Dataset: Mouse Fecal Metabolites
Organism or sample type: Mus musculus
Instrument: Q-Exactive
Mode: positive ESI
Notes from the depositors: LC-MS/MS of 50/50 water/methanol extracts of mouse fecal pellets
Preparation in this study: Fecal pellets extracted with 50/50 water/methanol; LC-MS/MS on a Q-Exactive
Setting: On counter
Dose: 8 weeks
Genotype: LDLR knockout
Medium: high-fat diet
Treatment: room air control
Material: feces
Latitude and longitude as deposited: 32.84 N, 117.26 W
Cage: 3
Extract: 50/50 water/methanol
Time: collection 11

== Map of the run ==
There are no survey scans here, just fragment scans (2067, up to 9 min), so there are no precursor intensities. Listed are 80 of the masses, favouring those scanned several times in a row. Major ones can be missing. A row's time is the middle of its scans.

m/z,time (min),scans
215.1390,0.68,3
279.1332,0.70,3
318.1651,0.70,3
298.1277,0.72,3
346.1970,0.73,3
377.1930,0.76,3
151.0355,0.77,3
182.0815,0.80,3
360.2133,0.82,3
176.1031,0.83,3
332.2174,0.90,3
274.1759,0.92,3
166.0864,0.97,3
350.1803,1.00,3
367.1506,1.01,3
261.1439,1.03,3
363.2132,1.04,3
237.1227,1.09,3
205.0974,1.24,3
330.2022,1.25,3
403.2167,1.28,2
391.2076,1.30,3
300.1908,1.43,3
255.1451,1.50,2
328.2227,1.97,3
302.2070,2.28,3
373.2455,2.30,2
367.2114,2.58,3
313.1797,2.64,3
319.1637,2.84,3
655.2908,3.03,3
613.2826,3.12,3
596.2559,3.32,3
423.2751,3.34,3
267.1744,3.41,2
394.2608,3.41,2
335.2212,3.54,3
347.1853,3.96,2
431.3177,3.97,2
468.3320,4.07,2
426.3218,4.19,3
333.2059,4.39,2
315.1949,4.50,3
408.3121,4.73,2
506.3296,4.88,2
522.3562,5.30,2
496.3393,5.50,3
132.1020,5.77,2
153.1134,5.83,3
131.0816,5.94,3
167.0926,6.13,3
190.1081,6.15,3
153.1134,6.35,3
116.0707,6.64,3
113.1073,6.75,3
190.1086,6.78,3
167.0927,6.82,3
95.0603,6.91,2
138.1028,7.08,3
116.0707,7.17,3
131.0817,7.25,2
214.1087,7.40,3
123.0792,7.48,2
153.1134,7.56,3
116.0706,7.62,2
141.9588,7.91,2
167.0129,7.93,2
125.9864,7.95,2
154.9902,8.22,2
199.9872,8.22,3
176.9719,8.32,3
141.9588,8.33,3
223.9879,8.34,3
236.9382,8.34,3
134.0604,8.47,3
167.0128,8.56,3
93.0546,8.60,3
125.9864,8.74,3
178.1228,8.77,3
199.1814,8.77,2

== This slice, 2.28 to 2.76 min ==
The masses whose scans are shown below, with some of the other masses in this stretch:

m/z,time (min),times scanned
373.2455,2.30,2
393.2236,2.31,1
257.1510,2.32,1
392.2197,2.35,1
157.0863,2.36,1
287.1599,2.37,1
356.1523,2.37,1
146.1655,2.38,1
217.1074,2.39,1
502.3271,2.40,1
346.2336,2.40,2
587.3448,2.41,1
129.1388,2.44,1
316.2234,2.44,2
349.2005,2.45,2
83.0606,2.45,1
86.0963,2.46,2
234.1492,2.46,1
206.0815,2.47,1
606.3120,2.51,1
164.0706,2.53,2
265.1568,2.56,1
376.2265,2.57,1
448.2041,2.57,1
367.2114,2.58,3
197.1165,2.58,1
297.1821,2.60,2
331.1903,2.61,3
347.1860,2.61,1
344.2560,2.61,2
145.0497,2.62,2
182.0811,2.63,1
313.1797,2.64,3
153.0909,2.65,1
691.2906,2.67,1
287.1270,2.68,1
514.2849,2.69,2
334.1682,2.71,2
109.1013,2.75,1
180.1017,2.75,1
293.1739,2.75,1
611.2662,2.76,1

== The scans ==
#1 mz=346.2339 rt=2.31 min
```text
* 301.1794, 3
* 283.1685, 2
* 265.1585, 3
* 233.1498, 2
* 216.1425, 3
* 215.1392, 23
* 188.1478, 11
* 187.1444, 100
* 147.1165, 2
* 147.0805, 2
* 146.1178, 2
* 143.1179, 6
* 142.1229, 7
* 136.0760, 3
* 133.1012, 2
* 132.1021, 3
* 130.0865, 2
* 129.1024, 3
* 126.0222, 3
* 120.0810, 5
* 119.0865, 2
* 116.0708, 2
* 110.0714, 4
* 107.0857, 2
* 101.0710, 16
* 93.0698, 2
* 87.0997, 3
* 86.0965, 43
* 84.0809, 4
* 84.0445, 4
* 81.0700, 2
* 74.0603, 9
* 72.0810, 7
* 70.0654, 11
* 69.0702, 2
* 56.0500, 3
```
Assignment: Ion C16H32N3O5+, likely [M+H]+ of C16H31N3O5; structure open. (p = 0.96). Class: Polypeptides.
Peak assignments:
  70.0654 C4H8N+
  72.0810 C4H10N+
  74.0603 C3H8NO+
  84.0445 C4H6NO+
  86.0965 C5H12N+
  101.0710 C4H9N2O+
  120.0810 C8H10N+
  142.1229 C8H16NO+
  143.1179 C7H15N2O+
  187.1444 C9H19N2O2+
  215.1392 C10H19N2O3+
Possible structures for C16H31N3O5 [M+H]+ (probability):
  Thr-Ile-Ile, CCC(C)C(NC(=O)C(NC(=O)C(N)C(C)O)C(C)CC)C(=O)O 13%
  Thr-Ile-Leu, CCC(C)C(NC(=O)C(N)C(C)O)C(=O)NC(CC(C)C)C(=O)O 7%
  Thr-Leu-Ile, CCC(C)C(NC(=O)C(CC(C)C)NC(=O)C(N)C(C)O)C(=O)O 5%
  none of these 75%

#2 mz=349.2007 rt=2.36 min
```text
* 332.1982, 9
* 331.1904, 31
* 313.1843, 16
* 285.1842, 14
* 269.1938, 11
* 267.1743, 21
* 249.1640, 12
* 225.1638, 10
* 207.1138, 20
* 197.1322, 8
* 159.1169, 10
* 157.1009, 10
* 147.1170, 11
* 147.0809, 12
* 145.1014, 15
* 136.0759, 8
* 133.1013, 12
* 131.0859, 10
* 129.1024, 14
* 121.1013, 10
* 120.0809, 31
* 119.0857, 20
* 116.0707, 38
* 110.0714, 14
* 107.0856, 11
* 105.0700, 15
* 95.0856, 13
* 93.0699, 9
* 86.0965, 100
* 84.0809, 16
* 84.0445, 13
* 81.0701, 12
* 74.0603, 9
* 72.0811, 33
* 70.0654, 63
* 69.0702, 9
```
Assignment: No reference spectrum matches. No confident formula. Losses from the precursor: H2O to 331.1904, CH2O2 + H2O to 285.1842. Fragments with one fitting formula: 159.1169 C12H15+, 157.1009 C12H13+, 147.1170 C11H15+, 145.1014 C11H13+, 133.1013 C10H13+, 131.0859 C10H11+, 120.0809 C8H10N+, 119.0857 C9H11+, 116.0707 C5H10NO2+, 107.0856 C8H11+, 105.0700 C8H9+, 95.0856 C7H11+, 93.0699 C7H9+, 86.0965 C5H12N+, 84.0809 C5H10N+, 84.0445 C4H6NO+, 81.0701 C6H9+, 74.0603 C3H8NO+, 72.0811 C4H10N+, 70.0654 C4H8N+, 69.0702 C5H9+.

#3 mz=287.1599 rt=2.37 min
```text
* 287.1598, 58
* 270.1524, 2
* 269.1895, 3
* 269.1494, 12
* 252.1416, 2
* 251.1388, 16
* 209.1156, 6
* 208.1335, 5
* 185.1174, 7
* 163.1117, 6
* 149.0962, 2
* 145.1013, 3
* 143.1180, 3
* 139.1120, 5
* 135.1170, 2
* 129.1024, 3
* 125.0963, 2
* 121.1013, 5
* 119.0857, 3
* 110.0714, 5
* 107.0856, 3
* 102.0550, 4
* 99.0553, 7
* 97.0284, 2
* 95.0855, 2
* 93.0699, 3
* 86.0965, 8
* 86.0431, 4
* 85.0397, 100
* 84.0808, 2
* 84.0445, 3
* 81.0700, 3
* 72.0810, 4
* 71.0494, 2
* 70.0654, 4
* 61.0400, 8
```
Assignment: Tentative composition C13H23N2O5+. (p = 0.72).
Peak assignments:
  70.0654 C4H8N+
  72.0810 C4H10N+
  85.0397 C3H5N2O+
  86.0965 C5H12N+
  99.0553 C4H7N2O+
  139.1120 C9H15O+
  163.1117 C11H15O+
  185.1174 C10H17O3+
  208.1335 C12H18NO2+
  251.1388 C13H19N2O3+
  269.1494 C13H21N2O4+
  287.1598 C13H23N2O5+ precursor

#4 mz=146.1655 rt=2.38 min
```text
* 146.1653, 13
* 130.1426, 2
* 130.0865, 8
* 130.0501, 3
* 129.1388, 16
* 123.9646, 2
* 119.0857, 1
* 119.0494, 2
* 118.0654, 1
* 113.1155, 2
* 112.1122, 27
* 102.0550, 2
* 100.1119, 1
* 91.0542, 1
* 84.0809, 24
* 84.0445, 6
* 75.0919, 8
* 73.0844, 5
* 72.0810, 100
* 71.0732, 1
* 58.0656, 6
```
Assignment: Level 2: spermidine | C7H19N3 | [M+H]+ | NCCCCNCCCN.
Peak assignments:
  58.0656 C3H8N+
  72.0810 C4H10N+ (piece *CCCCN)
  75.0919 C3H11N2+
  129.1388 C7H17N2+
  146.1653 C7H20N3+ precursor

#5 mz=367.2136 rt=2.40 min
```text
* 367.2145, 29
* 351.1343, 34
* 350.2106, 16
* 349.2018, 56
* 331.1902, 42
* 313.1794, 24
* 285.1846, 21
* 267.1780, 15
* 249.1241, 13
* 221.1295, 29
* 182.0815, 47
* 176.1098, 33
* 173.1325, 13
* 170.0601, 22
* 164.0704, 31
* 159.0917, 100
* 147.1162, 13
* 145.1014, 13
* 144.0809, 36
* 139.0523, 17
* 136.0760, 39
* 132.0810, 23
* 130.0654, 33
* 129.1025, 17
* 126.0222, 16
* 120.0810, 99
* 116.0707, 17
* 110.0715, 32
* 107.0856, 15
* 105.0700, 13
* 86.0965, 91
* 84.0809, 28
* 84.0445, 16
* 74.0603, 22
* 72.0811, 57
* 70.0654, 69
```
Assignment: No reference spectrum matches. Tentative formulas, best first: C21H27N4O2+ 0.19. Fragments with one fitting formula: 173.1325 C13H17+, 159.0917 C10H11N2+, 147.1162 C11H15+, 145.1014 C11H13+, 144.0809 C10H10N+, 136.0760 C8H10NO+, 132.0810 C9H10N+, 130.0654 C9H8N+, 120.0810 C8H10N+, 116.0707 C5H10NO2+, 107.0856 C8H11+, 105.0700 C8H9+, 86.0965 C5H12N+, 84.0809 C5H10N+, 84.0445 C4H6NO+, 74.0603 C3H8NO+, 72.0811 C4H10N+, 70.0654 C4H8N+.

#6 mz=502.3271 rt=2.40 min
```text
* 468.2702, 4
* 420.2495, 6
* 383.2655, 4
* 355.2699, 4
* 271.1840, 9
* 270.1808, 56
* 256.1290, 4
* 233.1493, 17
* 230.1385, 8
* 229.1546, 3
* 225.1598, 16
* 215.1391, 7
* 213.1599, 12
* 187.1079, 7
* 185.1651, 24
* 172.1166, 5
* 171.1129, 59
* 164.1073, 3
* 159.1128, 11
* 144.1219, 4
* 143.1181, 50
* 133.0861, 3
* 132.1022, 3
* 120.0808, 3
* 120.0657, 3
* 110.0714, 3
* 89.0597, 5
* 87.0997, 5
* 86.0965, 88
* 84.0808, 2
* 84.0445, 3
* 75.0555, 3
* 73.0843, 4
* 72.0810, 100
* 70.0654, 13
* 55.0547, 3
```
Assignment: Ion C23H44N5O7+, likely [M+H]+ of C23H43N5O7; structure open. (p = 0.99).
Peak assignments:
  70.0654 C4H8N+
  72.0810 C4H10N+
  86.0965 C5H12N+
  89.0597 C4H9O2+
  143.1181 C7H15N2O+
  159.1128 C7H15N2O2+
  171.1129 C8H15N2O2+
  185.1651 C10H21N2O+
  187.1079 C8H15N2O3+
  213.1599 C11H21N2O2+
  215.1391 C10H19N2O3+
  225.1598 C12H21N2O2+
  230.1385 C11H20NO4+
  233.1493 C10H21N2O4+
  270.1808 C13H24N3O3+
  355.2699 C18H35N4O3+
  383.2655 C19H35N4O4+
  420.2495 C22H34N3O5+

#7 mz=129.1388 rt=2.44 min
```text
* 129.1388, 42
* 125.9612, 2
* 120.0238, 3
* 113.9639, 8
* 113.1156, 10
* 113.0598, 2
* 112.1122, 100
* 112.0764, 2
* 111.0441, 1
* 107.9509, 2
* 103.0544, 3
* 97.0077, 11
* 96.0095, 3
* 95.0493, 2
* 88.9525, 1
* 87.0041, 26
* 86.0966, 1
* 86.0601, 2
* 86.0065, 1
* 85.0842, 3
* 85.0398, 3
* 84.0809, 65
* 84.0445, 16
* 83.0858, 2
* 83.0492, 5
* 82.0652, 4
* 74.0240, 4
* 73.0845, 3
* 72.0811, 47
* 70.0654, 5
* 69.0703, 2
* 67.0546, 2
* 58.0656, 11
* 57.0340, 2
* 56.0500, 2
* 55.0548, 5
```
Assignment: Comes out with scan 4, and the two masses fit one molecule, C7H19N3, as [M+H]+ there and [M+H-NH3]+ here. The ion is then C7H17N2+.
Peak assignments:
  55.0548 C4H7+
  58.0656 C3H8N+
  70.0654 C4H8N+
  72.0811 C4H10N+
  84.0809 C5H10N+
  112.1122 C7H14N+
  129.1388 C7H17N2+ precursor
Possible structures for C7H16N2 [M+H]+ (probability):
  3-pyrrolidin-1-ylpropan-1-amine, NCCCN1CCCC1 13%
  1,5-diazonane, C1CCNCCCNC1 5%
  none of these 82%

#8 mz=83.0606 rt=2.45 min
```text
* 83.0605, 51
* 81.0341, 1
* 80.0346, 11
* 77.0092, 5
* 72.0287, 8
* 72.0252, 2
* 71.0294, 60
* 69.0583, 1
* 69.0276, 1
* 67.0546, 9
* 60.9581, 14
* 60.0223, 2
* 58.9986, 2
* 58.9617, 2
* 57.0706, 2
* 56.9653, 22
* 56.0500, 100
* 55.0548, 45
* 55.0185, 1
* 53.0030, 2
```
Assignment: The ion is C4H7N2+. This scan alone may not settle the call.

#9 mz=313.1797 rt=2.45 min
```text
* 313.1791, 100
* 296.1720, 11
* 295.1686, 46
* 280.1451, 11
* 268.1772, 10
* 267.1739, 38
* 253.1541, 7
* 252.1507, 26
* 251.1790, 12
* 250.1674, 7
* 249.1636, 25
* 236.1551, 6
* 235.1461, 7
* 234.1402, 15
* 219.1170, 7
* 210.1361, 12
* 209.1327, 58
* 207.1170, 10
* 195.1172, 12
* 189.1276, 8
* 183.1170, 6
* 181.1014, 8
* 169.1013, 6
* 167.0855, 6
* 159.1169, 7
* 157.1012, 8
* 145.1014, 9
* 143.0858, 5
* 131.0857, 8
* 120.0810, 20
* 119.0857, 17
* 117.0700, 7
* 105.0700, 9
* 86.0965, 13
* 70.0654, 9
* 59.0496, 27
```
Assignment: The ion is best explained as C20H25O3+.
Peak assignments:
  59.0496 C3H7O+
  105.0700 C8H9+
  117.0700 C9H9+
  119.0857 C9H11+
  131.0857 C10H11+
  143.0858 C11H11+
  145.1014 C11H13+
  157.1012 C12H13+
  159.1169 C12H15+
  167.0855 C13H11+
  169.1013 C13H13+
  181.1014 C14H13+
  183.1170 C14H15+
  189.1276 C13H17O+
  195.1172 C15H15+
  207.1170 C16H15+
  209.1327 C16H17+
  219.1170 C17H15+
  234.1402 C18H18+•
  236.1551 C18H20+•
  249.1636 C19H21+
  251.1790 C19H23+
  252.1507 C18H20O+•
  267.1739 C19H23O+
  280.1451 C19H20O2+•
  295.1686 C20H23O2+
  313.1791 C20H25O3+ precursor

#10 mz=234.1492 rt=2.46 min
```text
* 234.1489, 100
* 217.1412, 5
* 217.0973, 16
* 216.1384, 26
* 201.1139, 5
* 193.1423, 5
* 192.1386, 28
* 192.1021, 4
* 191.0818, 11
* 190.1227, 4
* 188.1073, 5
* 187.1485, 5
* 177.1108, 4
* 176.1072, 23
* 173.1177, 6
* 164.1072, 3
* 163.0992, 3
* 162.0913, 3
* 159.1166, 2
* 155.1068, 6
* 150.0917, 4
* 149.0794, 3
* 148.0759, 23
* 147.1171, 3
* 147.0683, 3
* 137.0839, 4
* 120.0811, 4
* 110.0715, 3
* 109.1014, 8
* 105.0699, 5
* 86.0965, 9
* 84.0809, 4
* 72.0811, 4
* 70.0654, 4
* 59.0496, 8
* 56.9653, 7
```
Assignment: The ion is C14H20NO2+. (p = 0.99).
Peak assignments:
  59.0496 C3H7O+
  70.0654 C4H8N+
  72.0811 C4H10N+
  84.0809 C5H10N+
  86.0965 C5H12N+
  105.0699 C8H9+
  109.1014 C8H13+
  120.0811 C8H10N+
  137.0839 C8H11NO+•
  147.0683 C9H9NO+•
  147.1171 C11H15+
  148.0759 C9H10NO+
  150.0917 C9H12NO+
  155.1068 C9H15O2+
  159.1166 C12H15+
  162.0913 C10H12NO+
  163.0992 C10H13NO+•
  164.1072 C10H14NO+
  176.1072 C11H14NO+
  188.1073 C12H14NO+
  190.1227 C12H16NO+
  192.1021 C11H14NO2+
  192.1386 C12H18NO+
  201.1139 C13H15NO+•
  216.1384 C14H18NO+
  234.1489 C14H20NO2+ precursor

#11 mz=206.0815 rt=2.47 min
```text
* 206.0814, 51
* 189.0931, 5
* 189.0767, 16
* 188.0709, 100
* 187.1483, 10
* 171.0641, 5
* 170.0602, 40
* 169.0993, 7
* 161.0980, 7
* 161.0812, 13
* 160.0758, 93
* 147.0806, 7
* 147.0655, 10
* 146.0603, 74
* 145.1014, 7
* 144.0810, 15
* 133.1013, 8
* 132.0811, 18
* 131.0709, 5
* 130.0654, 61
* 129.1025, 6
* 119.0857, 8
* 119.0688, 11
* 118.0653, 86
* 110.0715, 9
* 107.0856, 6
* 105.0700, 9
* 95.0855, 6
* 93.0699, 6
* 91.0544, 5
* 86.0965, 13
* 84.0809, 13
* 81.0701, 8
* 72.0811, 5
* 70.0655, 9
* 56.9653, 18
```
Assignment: C11H11NO3, [M+H]+: Indolelactic acid or an isomer (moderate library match). O=C(O)C(O)Cc1c[nH]c2ccccc12.
Peak assignments:
  118.0653 C8H8N+
  130.0654 C9H8N+
  132.0811 C9H10N+
  144.0810 C10H10N+
  146.0603 C9H8NO+
  160.0758 C10H10NO+
  170.0602 C11H8NO+
  188.0709 C11H10NO2+
  206.0814 C11H12NO3+ precursor

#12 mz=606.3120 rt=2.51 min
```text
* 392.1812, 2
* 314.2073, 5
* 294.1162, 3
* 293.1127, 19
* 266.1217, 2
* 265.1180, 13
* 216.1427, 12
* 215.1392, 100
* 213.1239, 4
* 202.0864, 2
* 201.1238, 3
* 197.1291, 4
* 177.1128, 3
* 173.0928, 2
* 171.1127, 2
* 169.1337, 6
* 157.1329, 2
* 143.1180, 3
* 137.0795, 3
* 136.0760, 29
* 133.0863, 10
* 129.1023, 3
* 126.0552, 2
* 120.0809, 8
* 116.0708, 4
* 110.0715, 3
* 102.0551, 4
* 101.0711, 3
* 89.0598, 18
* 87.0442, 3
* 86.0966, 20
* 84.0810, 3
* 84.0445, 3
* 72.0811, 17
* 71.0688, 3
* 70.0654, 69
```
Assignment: The ion is C29H44N5O9+. (p = 0.98).
Peak assignments:
  70.0654 C4H8N+
  72.0811 C4H10N+
  86.0966 C5H12N+
  89.0598 C4H9O2+
  102.0551 C4H8NO2+
  120.0809 C8H10N+
  133.0863 C6H13O3+
  136.0760 C8H10NO+
  169.1337 C9H17N2O+
  215.1392 C10H19N2O3+
  265.1180 C13H17N2O4+
  293.1127 C14H17N2O5+
  314.2073 C15H28N3O4+

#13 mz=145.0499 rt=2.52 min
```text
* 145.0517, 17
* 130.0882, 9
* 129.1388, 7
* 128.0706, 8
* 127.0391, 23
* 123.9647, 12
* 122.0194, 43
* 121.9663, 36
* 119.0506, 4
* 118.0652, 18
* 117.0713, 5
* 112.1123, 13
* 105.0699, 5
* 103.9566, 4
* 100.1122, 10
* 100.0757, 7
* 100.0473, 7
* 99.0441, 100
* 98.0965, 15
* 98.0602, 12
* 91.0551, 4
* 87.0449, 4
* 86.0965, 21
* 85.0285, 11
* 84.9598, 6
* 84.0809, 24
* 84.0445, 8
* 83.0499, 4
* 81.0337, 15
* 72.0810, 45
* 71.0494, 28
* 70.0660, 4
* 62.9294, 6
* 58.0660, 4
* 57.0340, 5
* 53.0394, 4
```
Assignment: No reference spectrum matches. No confident formula. Losses from the precursor: H2O to 127.0391, CH2O2 to 99.0441, CH2O2 + H2O to 81.0337, C2H2O3 to 71.0494. Fragments with one fitting formula: 85.0285 C4H5O2+, 84.0445 C4H6NO+, 57.0340 C3H5O+.

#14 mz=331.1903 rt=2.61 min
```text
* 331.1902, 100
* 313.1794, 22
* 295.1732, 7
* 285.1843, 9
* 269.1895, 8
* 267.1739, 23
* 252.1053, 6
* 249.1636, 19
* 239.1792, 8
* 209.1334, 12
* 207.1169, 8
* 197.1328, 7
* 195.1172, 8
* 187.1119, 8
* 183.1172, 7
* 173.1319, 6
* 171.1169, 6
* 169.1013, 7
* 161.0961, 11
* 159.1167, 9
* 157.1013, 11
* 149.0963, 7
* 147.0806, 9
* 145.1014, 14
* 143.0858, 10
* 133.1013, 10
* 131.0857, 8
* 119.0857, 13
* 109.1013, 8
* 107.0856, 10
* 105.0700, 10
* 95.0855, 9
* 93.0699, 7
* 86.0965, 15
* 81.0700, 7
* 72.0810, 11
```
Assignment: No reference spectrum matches. No confident formula. Losses from the precursor: H2O to 313.1794, CH2O2 to 285.1843, CH2O2 + H2O to 267.1739. Fragments with one fitting formula: 171.1169 C13H15+, 169.1013 C13H13+, 159.1167 C12H15+, 157.1013 C12H13+, 145.1014 C11H13+, 143.0858 C11H11+, 133.1013 C10H13+, 131.0857 C10H11+, 119.0857 C9H11+, 109.1013 C8H13+, 107.0856 C8H11+, 105.0700 C8H9+, 95.0855 C7H11+, 93.0699 C7H9+, 86.0965 C5H12N+, 81.0700 C6H9+, 72.0810 C4H10N+.

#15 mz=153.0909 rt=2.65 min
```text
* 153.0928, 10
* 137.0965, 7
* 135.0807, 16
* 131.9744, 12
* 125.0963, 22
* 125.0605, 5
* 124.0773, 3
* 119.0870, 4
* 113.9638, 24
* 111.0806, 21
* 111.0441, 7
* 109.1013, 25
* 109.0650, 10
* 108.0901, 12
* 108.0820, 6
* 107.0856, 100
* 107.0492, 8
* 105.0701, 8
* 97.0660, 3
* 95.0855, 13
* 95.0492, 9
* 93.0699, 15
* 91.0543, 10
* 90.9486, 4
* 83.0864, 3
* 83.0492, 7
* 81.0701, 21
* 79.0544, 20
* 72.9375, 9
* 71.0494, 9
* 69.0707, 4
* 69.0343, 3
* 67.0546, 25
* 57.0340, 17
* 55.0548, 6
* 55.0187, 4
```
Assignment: The ion is C9H13O2+. (p = 1.00).
Peak assignments:
  55.0548 C4H7+
  57.0340 C3H5O+
  67.0546 C5H7+
  71.0494 C4H7O+
  79.0544 C6H7+
  81.0701 C6H9+
  83.0492 C5H7O+
  91.0543 C7H7+
  93.0699 C7H9+
  95.0492 C6H7O+
  95.0855 C7H11+
  105.0701 C8H9+
  107.0492 C7H7O+
  107.0856 C8H11+
  109.0650 C7H9O+
  109.1013 C8H13+
  111.0441 C6H7O2+
  111.0806 C7H11O+
  125.0605 C7H9O2+
  125.0963 C8H13O+
  135.0807 C9H11O+
  153.0928 C9H13O2+ precursor

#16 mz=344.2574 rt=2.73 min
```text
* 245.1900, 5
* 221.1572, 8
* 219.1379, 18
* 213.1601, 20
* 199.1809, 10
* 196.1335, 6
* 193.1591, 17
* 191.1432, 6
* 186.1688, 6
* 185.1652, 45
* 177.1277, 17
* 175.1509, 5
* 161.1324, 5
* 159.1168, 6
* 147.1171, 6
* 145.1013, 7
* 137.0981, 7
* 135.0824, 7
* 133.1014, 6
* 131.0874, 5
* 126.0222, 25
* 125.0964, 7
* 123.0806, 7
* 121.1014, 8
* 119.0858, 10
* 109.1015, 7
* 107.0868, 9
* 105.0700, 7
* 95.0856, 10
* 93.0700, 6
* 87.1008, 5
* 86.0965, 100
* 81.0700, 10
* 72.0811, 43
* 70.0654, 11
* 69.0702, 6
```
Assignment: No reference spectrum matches. No confident formula. Fragments with one fitting formula: 161.1324 C12H17+, 159.1168 C12H15+, 147.1171 C11H15+, 145.1013 C11H13+, 133.1014 C10H13+, 119.0858 C9H11+, 109.1015 C8H13+, 105.0700 C8H9+, 95.0856 C7H11+, 93.0700 C7H9+, 86.0965 C5H12N+, 81.0700 C6H9+, 72.0811 C4H10N+, 70.0654 C4H8N+, 69.0702 C5H9+.

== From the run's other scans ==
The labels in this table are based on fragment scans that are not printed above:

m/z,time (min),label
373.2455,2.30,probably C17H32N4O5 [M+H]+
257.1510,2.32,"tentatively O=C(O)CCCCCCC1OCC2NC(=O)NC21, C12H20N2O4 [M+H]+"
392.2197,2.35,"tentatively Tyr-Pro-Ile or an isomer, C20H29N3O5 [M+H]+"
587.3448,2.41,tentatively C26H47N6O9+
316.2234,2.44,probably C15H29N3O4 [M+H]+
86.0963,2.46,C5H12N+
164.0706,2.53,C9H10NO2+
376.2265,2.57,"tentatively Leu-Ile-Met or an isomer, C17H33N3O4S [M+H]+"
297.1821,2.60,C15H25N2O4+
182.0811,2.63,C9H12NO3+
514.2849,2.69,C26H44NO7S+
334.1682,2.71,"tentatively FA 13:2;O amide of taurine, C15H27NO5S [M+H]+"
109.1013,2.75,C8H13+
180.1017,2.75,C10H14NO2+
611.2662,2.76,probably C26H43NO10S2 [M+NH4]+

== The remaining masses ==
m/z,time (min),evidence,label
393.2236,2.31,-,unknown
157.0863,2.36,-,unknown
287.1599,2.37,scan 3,tentatively C13H23N2O5+
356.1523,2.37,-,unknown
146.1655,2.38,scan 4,"putatively spermidine, C7H19N3 [M+H]+"
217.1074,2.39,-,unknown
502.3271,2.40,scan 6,probably C23H43N5O7 [M+H]+
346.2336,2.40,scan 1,probably C16H31N3O5 [M+H]+
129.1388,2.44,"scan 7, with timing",probably [M+H-NH3]+ of the molecule that gives 146.1655 (putatively spermidine)
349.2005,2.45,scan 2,unknown
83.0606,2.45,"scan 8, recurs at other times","probably C4H7N2+ (perhaps background, or a peak's tail)"
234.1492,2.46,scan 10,C14H20NO2+
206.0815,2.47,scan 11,"tentatively Indolelactic acid or an isomer, C11H11NO3 [M+H]+"
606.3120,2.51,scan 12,C29H44N5O9+
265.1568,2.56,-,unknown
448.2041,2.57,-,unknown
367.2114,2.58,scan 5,unknown
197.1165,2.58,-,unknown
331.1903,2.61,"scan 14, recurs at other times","unknown (perhaps background, or a peak's tail)"
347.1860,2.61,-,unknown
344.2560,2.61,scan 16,unknown
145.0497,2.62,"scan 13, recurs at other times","unknown (perhaps background, or a peak's tail)"
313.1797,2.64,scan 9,C20H25O3+
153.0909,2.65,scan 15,C9H13O2+
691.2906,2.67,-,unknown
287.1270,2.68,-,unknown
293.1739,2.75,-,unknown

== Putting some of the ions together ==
- At 2.38 min, 2 masses probably come from one molecule, putatively spermidine (C7H19N3): 146.1655 [M+H]+ and 129.1388 [M+H-NH3]+.